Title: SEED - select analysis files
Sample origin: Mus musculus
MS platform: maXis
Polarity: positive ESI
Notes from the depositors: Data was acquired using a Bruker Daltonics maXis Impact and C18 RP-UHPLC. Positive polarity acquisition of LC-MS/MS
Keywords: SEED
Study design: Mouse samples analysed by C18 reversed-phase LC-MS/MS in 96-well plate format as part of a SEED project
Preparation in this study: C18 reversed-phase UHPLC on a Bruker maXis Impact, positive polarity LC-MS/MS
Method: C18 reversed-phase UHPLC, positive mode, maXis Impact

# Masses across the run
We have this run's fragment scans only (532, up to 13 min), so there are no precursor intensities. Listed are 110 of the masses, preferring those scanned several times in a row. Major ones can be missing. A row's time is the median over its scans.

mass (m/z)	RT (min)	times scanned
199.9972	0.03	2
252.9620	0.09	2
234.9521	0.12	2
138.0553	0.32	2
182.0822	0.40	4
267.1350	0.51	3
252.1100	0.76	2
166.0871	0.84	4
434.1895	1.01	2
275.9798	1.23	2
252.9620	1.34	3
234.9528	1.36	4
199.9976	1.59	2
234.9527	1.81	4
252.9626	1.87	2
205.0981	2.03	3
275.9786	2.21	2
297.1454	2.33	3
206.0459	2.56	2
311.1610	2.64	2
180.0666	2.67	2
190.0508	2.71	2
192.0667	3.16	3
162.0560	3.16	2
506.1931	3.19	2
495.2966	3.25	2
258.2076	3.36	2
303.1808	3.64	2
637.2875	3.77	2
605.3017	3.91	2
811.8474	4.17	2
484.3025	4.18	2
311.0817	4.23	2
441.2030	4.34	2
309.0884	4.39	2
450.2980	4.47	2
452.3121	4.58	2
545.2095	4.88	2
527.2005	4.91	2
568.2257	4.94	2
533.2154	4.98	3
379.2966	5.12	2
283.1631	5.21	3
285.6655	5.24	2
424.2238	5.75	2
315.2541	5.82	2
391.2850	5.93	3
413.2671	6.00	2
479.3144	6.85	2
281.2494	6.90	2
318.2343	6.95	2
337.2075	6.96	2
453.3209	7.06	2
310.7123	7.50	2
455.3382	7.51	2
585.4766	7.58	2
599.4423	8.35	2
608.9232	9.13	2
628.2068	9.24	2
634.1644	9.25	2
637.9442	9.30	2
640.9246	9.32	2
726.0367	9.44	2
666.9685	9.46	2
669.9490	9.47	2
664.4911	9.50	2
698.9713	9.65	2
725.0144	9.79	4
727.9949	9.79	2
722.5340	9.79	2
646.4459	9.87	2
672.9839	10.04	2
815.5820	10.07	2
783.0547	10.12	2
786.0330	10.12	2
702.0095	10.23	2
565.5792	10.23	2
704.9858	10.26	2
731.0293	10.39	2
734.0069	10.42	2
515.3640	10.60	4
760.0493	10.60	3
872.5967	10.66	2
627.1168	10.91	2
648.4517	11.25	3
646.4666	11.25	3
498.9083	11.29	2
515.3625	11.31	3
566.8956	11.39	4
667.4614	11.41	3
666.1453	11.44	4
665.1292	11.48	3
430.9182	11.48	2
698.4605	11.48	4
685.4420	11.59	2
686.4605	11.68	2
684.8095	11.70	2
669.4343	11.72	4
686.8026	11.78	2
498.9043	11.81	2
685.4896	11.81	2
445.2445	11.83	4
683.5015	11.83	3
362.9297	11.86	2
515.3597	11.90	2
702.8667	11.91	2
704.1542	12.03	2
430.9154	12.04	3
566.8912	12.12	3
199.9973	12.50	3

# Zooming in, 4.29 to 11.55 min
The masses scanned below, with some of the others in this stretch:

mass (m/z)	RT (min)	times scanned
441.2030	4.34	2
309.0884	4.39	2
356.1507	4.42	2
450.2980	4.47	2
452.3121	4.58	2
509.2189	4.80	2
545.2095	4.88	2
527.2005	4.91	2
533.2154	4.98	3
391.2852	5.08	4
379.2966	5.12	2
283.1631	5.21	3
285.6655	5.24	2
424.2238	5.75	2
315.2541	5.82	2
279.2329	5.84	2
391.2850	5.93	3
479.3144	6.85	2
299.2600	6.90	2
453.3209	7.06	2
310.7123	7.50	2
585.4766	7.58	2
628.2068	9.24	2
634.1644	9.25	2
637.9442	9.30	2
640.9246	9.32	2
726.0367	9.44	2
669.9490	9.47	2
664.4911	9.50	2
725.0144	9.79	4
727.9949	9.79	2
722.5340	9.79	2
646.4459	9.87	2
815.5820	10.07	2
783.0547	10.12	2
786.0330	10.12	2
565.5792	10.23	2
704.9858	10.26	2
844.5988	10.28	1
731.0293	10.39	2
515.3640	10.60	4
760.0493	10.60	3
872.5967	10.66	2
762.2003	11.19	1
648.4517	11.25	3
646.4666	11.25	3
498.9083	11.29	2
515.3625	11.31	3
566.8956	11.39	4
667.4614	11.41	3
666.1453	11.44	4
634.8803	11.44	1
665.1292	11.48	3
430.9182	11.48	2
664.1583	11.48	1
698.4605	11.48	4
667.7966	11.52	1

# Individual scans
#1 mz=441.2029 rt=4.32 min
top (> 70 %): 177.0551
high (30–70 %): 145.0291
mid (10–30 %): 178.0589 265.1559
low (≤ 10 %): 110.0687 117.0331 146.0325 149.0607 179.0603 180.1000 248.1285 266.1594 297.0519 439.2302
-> Putatively Diferuloyl putrescine (C24H28N2O6, [M+H]+): COc1cc(C=CC(=O)NCCCCNC(=O)C=Cc2ccc(O)c(OC)c2)ccc1O.
Peaks: 265.1559 = C14H21N2O3+ (piece *NCCCCNC(=O)C=Cc1ccc(O)c(OC)c1) | 248.1285 = C14H18NO3+ (piece *CCCCNC(=O)C=Cc1ccc(O)c(OC)c1) | 177.0551 = C10H9O3+ feruloyl acylium | 149.0607 = C9H9O2+ (piece *C=Cc1ccc(O)c(OC)c1) | 145.0291 = C9H5O2+ | 117.0331 = C8H5O+

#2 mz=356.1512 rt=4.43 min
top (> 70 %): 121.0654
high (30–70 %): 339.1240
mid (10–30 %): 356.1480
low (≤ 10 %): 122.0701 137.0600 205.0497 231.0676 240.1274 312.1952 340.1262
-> The ion is C20H22NO5+.
Peaks: 356.1480 = precursor | 339.1240 = C20H19O5+ (NH3 lost) | 231.0676 = C13H11O4+ | 205.0497 = C11H9O4+ | 137.0600 = C8H9O2+ | 121.0654 = C8H9O+

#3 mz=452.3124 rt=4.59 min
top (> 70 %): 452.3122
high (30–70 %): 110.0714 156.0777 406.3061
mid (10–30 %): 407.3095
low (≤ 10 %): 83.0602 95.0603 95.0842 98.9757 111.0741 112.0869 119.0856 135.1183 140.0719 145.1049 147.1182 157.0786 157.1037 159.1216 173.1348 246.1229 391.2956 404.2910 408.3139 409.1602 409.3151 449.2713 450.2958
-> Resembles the [M+H]+ spectrum of *NC(Cc1ncc[nH]1)C(=O)O with * = one 18:2 acyl chain (m/z 418.3064); the precursor differs by +H2O2. Likely C24H41N3O5, observed as [M+H]+. Treat the relationship as a lead only.
Peaks: 452.3122 = precursor | 406.3061 = C23H40N3O3+ (CH2O2 lost) | 156.0777 = C6H10N3O2+ | 112.0869 = C5H10N3+ | 110.0714 = C5H8N3+ | 95.0603 = C5H7N2+ | 83.0602 = C4H7N2+

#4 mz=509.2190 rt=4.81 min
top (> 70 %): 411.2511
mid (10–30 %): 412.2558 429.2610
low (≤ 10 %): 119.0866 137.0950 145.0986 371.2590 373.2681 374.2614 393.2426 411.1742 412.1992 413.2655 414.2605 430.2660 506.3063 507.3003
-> C24H38NaO8S+; most likely C24H38O8S as [M+Na]+. No structure assigned. Class: Steroids and steroid derivatives.
Peaks: 429.2610 = C24H38NaO5+ (SO3 lost) | 411.2511 = C24H36NaO4+ (H2O4S lost)
Candidates for C24H38O8S [M+Na]+, with the chance of each: CC(CCC(=O)O)C1CCC2C3C(O)CC4CC(OS(=O)(=O)O)CCC4(C)C3CC(=O)C12C (in silico): 0.13 | CC(CCC(=O)O)C1CCC2C3C(OS(=O)(=O)O)CC4CC(=O)CCC4(C)C3CC(O)C12C: 0.13 | CC(CCC(=O)O)C1CCC2C3C(=O)CC4CC(O)CCC4(C)C3CC(OS(=O)(=O)O)C12C (in silico): 0.03 | other: 0.71

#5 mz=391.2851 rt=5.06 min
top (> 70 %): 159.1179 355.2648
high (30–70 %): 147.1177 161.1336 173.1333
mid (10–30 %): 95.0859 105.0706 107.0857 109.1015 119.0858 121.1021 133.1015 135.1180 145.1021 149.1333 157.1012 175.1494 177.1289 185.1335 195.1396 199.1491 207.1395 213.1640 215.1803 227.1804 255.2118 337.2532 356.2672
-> C24H39O4+; most likely C24H38O4 as [M+H]+. No structure assigned.
Peaks: 355.2648 = C24H35O2+ (2 H2O lost) | 337.2532 = C24H33O+ (3 H2O lost) | 255.2118 = C19H27+ | 227.1804 = C17H23+ | 215.1803 = C16H23+ | 213.1640 = C16H21+ | 207.1395 = C13H19O2+ | 199.1491 = C15H19+ | 195.1396 = C12H19O2+ | 185.1335 = C14H17+ | 177.1289 = C12H17O+ | 175.1494 = C13H19+ | 173.1333 = C13H17+ | 161.1336 = C12H17+ | 159.1179 = C12H15+ | 157.1012 = C12H13+ | 149.1333 = C11H17+ | 147.1177 = C11H15+ | 145.1021 = C11H13+ | 135.1180 = C10H15+ | 133.1015 = C10H13+ | 121.1021 = C9H13+ | 119.0858 = C9H11+ | 109.1015 = C8H13+ | 107.0857 = C8H11+ | 105.0706 = C8H9+ | 95.0859 = C7H11+
Candidates, with the chance of each: CC(CCC(=O)O)C1CCC2C3CC(=O)C4CC(O)CCC4(C)C3CCC12C as [M+H]+: 0.16 | 3beta,7beta-Dihydroxychol-5-en-24-oic Acid, CC(CCC(=O)O)C1CCC2C3C(O)C=C4CC(O)CCC4(C)C3CCC12C as [M+H]+: 0.06 | Muricholic acid, CC(CCC(=O)O)C1CCC2C3C(O)C(O)C4CC(O)CCC4(C)C3CCC12C as [M+H-H2O]+: 0.04 | 12alpha-hydroxy-3-oxo-5beta-cholan-24-oate, CC(CCC(=O)O)C1CCC2C3CCC4CC(=O)CCC4(C)C3CC(O)C12C as [M+H]+: 0.04 | other: 0.70

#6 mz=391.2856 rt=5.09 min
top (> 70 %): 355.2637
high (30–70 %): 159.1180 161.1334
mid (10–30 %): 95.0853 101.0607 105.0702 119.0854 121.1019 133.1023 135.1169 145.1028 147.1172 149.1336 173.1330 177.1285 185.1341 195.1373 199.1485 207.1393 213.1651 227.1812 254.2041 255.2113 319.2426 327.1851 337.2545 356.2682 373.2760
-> C24H39O4+; most likely C24H38O4 as [M+H]+. No structure assigned. Class: Steroids and steroid derivatives.
Peaks: 373.2760 = C24H37O3+ (H2O lost) | 355.2637 = C24H35O2+ (2 H2O lost) | 337.2545 = C24H33O+ (3 H2O lost) | 319.2426 = C24H31+ | 255.2113 = C19H27+ | 227.1812 = C17H23+ | 213.1651 = C16H21+ | 207.1393 = C13H19O2+ | 199.1485 = C15H19+ | 195.1373 = C12H19O2+ | 185.1341 = C14H17+ | 177.1285 = C12H17O+ | 173.1330 = C13H17+ | 161.1334 = C12H17+ | 159.1180 = C12H15+ | 149.1336 = C11H17+ | 147.1172 = C11H15+ | 145.1028 = C11H13+ | 135.1169 = C10H15+ | 133.1023 = C10H13+ | 121.1019 = C9H13+ | 119.0854 = C9H11+ | 105.0702 = C8H9+ | 101.0607 = C5H9O2+ | 95.0853 = C7H11+
Candidates, with the chance of each: CC(CCC(=O)O)C1CCC2C3CC(=O)C4CC(O)CCC4(C)C3CCC12C as [M+H]+: 0.16 | 3beta,7beta-Dihydroxychol-5-en-24-oic Acid, CC(CCC(=O)O)C1CCC2C3C(O)C=C4CC(O)CCC4(C)C3CCC12C as [M+H]+: 0.06 | Muricholic acid, CC(CCC(=O)O)C1CCC2C3C(O)C(O)C4CC(O)CCC4(C)C3CCC12C as [M+H-H2O]+: 0.04 | 12alpha-hydroxy-3-oxo-5beta-cholan-24-oate, CC(CCC(=O)O)C1CCC2C3CCC4CC(=O)CCC4(C)C3CC(O)C12C as [M+H]+: 0.04 | other: 0.70

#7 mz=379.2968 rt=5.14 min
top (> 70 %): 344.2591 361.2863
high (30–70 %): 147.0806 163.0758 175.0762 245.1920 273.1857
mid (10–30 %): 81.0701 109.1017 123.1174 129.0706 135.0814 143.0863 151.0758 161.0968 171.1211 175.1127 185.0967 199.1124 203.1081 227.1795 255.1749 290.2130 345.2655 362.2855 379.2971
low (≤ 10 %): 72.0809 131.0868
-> Best ion formula, uncertain: C22H39N2O3+.
Peaks: 379.2971 = precursor | 361.2863 = C22H37N2O2+ (H2O lost) | 344.2591 = C22H34NO2+ (H2O + NH3 lost) | 290.2130 = C18H28NO2+ (C4H11NO lost) | 245.1920 = C17H25O+ | 203.1081 = C13H15O2+ | 199.1124 = C14H15O+ | 185.0967 = C13H13O+ | 175.1127 = C12H15O+ | 175.0762 = C11H11O2+ | 163.0758 = C10H11O2+ | 161.0968 = C11H13O+ | 151.0758 = C9H11O2+ | 147.0806 = C10H11O+ | 143.0863 = C11H11+ | 135.0814 = C9H11O+ | 131.0868 = C10H11+ | 129.0706 = C10H9+ | 123.1174 = C9H15+ | 109.1017 = C8H13+ | 81.0701 = C6H9+ | 72.0809 = C4H10N+

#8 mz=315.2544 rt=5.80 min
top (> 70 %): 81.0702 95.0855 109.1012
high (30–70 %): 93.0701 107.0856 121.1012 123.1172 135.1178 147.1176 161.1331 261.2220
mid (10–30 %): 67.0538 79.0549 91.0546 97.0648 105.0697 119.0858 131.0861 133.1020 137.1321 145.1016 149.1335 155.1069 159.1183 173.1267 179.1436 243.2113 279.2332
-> C18H35O4+; most likely C18H34O4 as [M+H]+. No structure assigned.
Peaks: 279.2332 = C18H31O2+ (2 H2O lost) | 261.2220 = C18H29O+ (3 H2O lost) | 243.2113 = C18H27+ | 161.1331 = C12H17+ | 159.1183 = C12H15+ | 155.1069 = C9H15O2+ | 149.1335 = C11H17+ | 147.1176 = C11H15+ | 145.1016 = C11H13+ | 137.1321 = C10H17+ | 135.1178 = C10H15+ | 133.1020 = C10H13+ | 131.0861 = C10H11+ | 123.1172 = C9H15+ | 121.1012 = C9H13+ | 119.0858 = C9H11+ | 109.1012 = C8H13+ | 107.0856 = C8H11+ | 105.0697 = C8H9+ | 97.0648 = C6H9O+ | 95.0855 = C7H11+ | 93.0701 = C7H9+ | 91.0546 = C7H7+ | 81.0702 = C6H9+ | 79.0549 = C6H7+ | 67.0538 = C5H7+
Candidates for C18H34O4 [M+H]+, with the chance of each: 18-hydroxy-(9,10)-epoxy-octadecanoate, O=C(O)CCCCCCCC1OC1CCCCCCCCO: 0.11 | other: 0.89

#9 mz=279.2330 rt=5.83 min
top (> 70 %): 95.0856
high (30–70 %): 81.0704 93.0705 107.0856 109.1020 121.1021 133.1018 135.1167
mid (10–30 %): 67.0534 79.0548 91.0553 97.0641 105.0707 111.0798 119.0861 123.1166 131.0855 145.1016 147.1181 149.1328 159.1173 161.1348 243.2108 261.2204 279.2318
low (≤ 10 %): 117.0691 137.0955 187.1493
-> Comes out with scan 8, and together they fit one molecule, C18H34O4, as [M+H]+ there and [M+H-2H2O]+ here. So this ion is probably C18H31O2+.
Peaks: 279.2318 = precursor | 261.2204 = C18H29O+ (H2O lost) | 243.2108 = C18H27+ (2 H2O lost) | 149.1328 = C11H17+ | 147.1181 = C11H15+ | 145.1016 = C11H13+ | 137.0955 = C9H13O+ | 135.1167 = C10H15+ | 133.1018 = C10H13+ | 131.0855 = C10H11+ | 123.1166 = C9H15+ | 121.1021 = C9H13+ | 119.0861 = C9H11+ | 117.0691 = C9H9+ | 111.0798 = C7H11O+ | 109.1020 = C8H13+ | 107.0856 = C8H11+ | 105.0707 = C8H9+ | 97.0641 = C6H9O+ | 95.0856 = C7H11+ | 93.0705 = C7H9+ | 91.0553 = C7H7+ | 81.0704 = C6H9+ | 79.0548 = C6H7+ | 67.0534 = C5H7+

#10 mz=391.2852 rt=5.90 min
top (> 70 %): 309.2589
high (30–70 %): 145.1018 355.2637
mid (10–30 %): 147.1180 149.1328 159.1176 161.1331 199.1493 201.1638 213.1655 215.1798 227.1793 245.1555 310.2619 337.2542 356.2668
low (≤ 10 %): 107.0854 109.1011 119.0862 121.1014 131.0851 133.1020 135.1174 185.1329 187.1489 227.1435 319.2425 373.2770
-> Level 2: 12-Ketolithocholic acid | C24H38O4 | [M+H]+ | CC(CCC(=O)O)C1CCC2C3CCC4CC(O)CCC4(C)C3CC(=O)C12C.
Peaks: 373.2770 = C24H37O3+ (H2O lost) | 355.2637 = C24H35O2+ (2 H2O lost) | 337.2542 = C24H33O+ (3 H2O lost) | 319.2425 = C24H31+ | 309.2589 = C23H33+ | 245.1555 = C16H21O2+ | 227.1793 = C17H23+ | 215.1798 = C16H23+ | 213.1655 = C16H21+ | 201.1638 = C15H21+ | 199.1493 = C15H19+ | 187.1489 = C14H19+ | 185.1329 = C14H17+ | 161.1331 = C12H17+ | 159.1176 = C12H15+ | 149.1328 = C11H17+ | 147.1180 = C11H15+ | 145.1018 = C11H13+ | 135.1174 = C10H15+ | 133.1020 = C10H13+ | 131.0851 = C10H11+ | 121.1014 = C9H13+ | 119.0862 = C9H11+ | 109.1011 = C8H13+ | 107.0854 = C8H11+

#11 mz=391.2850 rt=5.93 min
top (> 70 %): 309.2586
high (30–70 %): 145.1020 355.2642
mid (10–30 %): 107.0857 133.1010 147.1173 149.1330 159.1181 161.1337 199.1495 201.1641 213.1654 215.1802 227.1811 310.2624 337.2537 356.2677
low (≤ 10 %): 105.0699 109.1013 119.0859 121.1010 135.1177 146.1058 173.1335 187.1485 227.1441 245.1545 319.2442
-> 12-Ketolithocholic acid, C24H38O4, [M+H]+, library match (level 2). SMILES CC(CCC(=O)O)C1CCC2C3CCC4CC(O)CCC4(C)C3CC(=O)C12C.
Peaks: 355.2642 = C24H35O2+ (2 H2O lost) | 337.2537 = C24H33O+ (3 H2O lost) | 319.2442 = C24H31+ | 309.2586 = C23H33+ | 245.1545 = C16H21O2+ | 227.1811 = C17H23+ | 215.1802 = C16H23+ | 213.1654 = C16H21+ | 201.1641 = C15H21+ | 199.1495 = C15H19+ | 187.1485 = C14H19+ | 173.1335 = C13H17+ | 161.1337 = C12H17+ | 159.1181 = C12H15+ | 149.1330 = C11H17+ | 147.1173 = C11H15+ | 145.1020 = C11H13+ | 135.1177 = C10H15+ | 133.1010 = C10H13+ | 121.1010 = C9H13+ | 119.0859 = C9H11+ | 109.1013 = C8H13+ | 107.0857 = C8H11+ | 105.0699 = C8H9+

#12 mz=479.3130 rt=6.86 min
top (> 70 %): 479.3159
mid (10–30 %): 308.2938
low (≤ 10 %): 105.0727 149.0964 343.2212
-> Best ion formula, uncertain: C29H44NaO4+. Another ion of the same compound would help confirm this.

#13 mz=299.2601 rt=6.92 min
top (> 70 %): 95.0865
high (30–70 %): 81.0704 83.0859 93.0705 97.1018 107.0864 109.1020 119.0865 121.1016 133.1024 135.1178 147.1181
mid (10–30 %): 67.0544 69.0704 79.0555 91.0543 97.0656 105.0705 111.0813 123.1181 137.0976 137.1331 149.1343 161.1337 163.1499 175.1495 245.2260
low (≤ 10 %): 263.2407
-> The ion is C18H35O3+.
Peaks: 245.2260 = C18H29+ (3 H2O lost) | 163.1499 = C12H19+ | 161.1337 = C12H17+ | 149.1343 = C11H17+ | 147.1181 = C11H15+ | 137.1331 = C10H17+ | 137.0976 = C9H13O+ | 135.1178 = C10H15+ | 133.1024 = C10H13+ | 123.1181 = C9H15+ | 121.1016 = C9H13+ | 119.0865 = C9H11+ | 111.0813 = C7H11O+ | 109.1020 = C8H13+ | 107.0864 = C8H11+ | 105.0705 = C8H9+ | 97.1018 = C7H13+ | 97.0656 = C6H9O+ | 95.0865 = C7H11+ | 93.0705 = C7H9+ | 91.0543 = C7H7+ | 83.0859 = C6H11+ | 81.0704 = C6H9+ | 79.0555 = C6H7+ | 69.0704 = C5H9+ | 67.0544 = C5H7+

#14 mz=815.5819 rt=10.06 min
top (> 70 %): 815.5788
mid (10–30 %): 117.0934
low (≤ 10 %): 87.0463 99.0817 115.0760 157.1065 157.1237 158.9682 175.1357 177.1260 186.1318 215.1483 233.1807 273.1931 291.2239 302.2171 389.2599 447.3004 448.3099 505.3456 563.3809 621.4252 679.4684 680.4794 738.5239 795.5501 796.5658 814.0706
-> Low-mass fragments fit 157.1237 C9H17O2+, 99.0817 C6H11O+.

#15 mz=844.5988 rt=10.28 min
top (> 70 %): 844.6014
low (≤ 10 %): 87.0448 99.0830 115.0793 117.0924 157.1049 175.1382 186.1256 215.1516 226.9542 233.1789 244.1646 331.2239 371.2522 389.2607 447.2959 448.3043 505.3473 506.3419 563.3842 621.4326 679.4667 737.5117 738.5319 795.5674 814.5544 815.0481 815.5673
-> Low-mass fragments fit 117.0924 C6H13O2+, 87.0448 C4H7O2+.

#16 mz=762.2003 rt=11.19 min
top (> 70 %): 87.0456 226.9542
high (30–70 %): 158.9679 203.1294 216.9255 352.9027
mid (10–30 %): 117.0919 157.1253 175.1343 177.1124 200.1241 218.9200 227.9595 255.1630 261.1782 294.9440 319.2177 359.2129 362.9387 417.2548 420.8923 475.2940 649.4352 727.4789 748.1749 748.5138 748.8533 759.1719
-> Low-mass fragments fit 87.0456 C4H7O2+.

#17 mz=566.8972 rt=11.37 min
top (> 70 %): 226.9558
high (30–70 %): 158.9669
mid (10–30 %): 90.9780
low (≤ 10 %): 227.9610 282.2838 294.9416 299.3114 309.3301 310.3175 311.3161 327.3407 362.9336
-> Likely inorganic or metal-containing ion.

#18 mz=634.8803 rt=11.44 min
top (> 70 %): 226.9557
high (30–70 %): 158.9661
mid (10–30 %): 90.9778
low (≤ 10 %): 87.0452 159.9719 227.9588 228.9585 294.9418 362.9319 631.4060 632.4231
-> Likely salt cluster ion.

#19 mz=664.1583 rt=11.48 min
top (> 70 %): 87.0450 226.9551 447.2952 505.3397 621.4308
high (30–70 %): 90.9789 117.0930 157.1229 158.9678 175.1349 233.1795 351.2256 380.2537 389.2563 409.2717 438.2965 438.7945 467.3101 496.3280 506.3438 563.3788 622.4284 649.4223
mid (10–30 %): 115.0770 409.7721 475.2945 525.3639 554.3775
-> Low-mass fragments fit 115.0770 C6H11O2+, 87.0450 C4H7O2+.

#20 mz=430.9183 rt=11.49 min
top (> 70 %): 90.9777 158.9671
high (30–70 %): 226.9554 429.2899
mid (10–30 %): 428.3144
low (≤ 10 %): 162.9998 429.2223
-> Probably not a sample metabolite as such: salt cluster ion, C6H6O12Na7+.

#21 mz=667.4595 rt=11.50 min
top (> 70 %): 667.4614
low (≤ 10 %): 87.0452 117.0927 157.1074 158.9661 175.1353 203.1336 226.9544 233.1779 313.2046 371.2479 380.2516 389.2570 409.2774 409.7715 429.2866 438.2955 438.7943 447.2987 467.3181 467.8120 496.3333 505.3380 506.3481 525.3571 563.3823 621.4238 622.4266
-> Low-mass fragments fit 117.0927 C6H13O2+, 87.0452 C4H7O2+.

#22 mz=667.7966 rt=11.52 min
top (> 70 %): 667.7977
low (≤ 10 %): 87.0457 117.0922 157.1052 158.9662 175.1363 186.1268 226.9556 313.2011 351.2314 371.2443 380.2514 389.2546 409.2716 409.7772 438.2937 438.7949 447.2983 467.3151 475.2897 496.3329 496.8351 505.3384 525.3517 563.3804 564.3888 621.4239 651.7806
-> Likely inorganic or metal-containing ion. A better scan would help confirm this.

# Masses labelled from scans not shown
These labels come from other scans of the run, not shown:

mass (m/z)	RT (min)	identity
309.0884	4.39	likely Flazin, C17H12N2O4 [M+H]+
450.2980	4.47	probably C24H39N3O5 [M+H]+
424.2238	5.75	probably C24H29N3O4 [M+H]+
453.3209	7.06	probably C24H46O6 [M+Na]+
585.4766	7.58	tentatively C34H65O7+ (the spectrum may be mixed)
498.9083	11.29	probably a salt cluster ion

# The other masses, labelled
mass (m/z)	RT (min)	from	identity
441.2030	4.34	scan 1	putatively Diferuloyl putrescine, C24H28N2O6 [M+H]+
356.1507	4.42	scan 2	C20H22NO5+
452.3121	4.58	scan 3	probably C24H41N3O5 [M+H]+
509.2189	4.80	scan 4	probably C24H38O8S [M+Na]+
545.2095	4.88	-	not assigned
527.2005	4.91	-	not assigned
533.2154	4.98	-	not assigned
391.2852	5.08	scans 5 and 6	probably C24H38O4 [M+H]+
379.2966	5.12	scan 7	tentatively C22H39N2O3+
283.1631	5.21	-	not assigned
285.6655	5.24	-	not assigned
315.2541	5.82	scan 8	probably C18H34O4 [M+H]+
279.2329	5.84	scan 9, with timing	probably [M+H-2H2O]+ of the molecule that gives 315.2541 (C18H34O4)
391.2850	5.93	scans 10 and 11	putatively 12-Ketolithocholic acid, C24H38O4 [M+H]+
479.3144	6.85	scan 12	tentatively C29H44NaO4+
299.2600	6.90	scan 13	C18H35O3+
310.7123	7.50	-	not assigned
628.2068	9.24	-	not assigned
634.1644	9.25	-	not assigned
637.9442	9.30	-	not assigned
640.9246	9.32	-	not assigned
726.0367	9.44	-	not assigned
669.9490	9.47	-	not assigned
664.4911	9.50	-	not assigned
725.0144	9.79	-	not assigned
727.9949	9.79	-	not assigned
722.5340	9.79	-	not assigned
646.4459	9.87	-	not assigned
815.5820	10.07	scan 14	not assigned
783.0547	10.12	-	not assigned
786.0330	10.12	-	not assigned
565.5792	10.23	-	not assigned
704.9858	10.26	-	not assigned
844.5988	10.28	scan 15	not assigned
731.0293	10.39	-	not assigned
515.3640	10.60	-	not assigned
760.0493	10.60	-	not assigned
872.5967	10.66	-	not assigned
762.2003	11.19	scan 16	not assigned
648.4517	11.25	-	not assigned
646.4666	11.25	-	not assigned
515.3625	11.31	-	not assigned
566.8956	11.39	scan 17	probably an inorganic or metal-containing ion
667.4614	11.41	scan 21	not assigned
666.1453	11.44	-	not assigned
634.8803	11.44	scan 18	probably a salt cluster ion
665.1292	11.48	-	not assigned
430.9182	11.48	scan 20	probably a salt cluster ion
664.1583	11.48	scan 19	not assigned
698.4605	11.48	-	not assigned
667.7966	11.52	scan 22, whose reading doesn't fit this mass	not assigned

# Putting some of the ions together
- At 5.82 min, 2 masses probably come from one molecule, C18H34O4: 315.2541 [M+H]+ and 279.2329 [M+H-2H2O]+.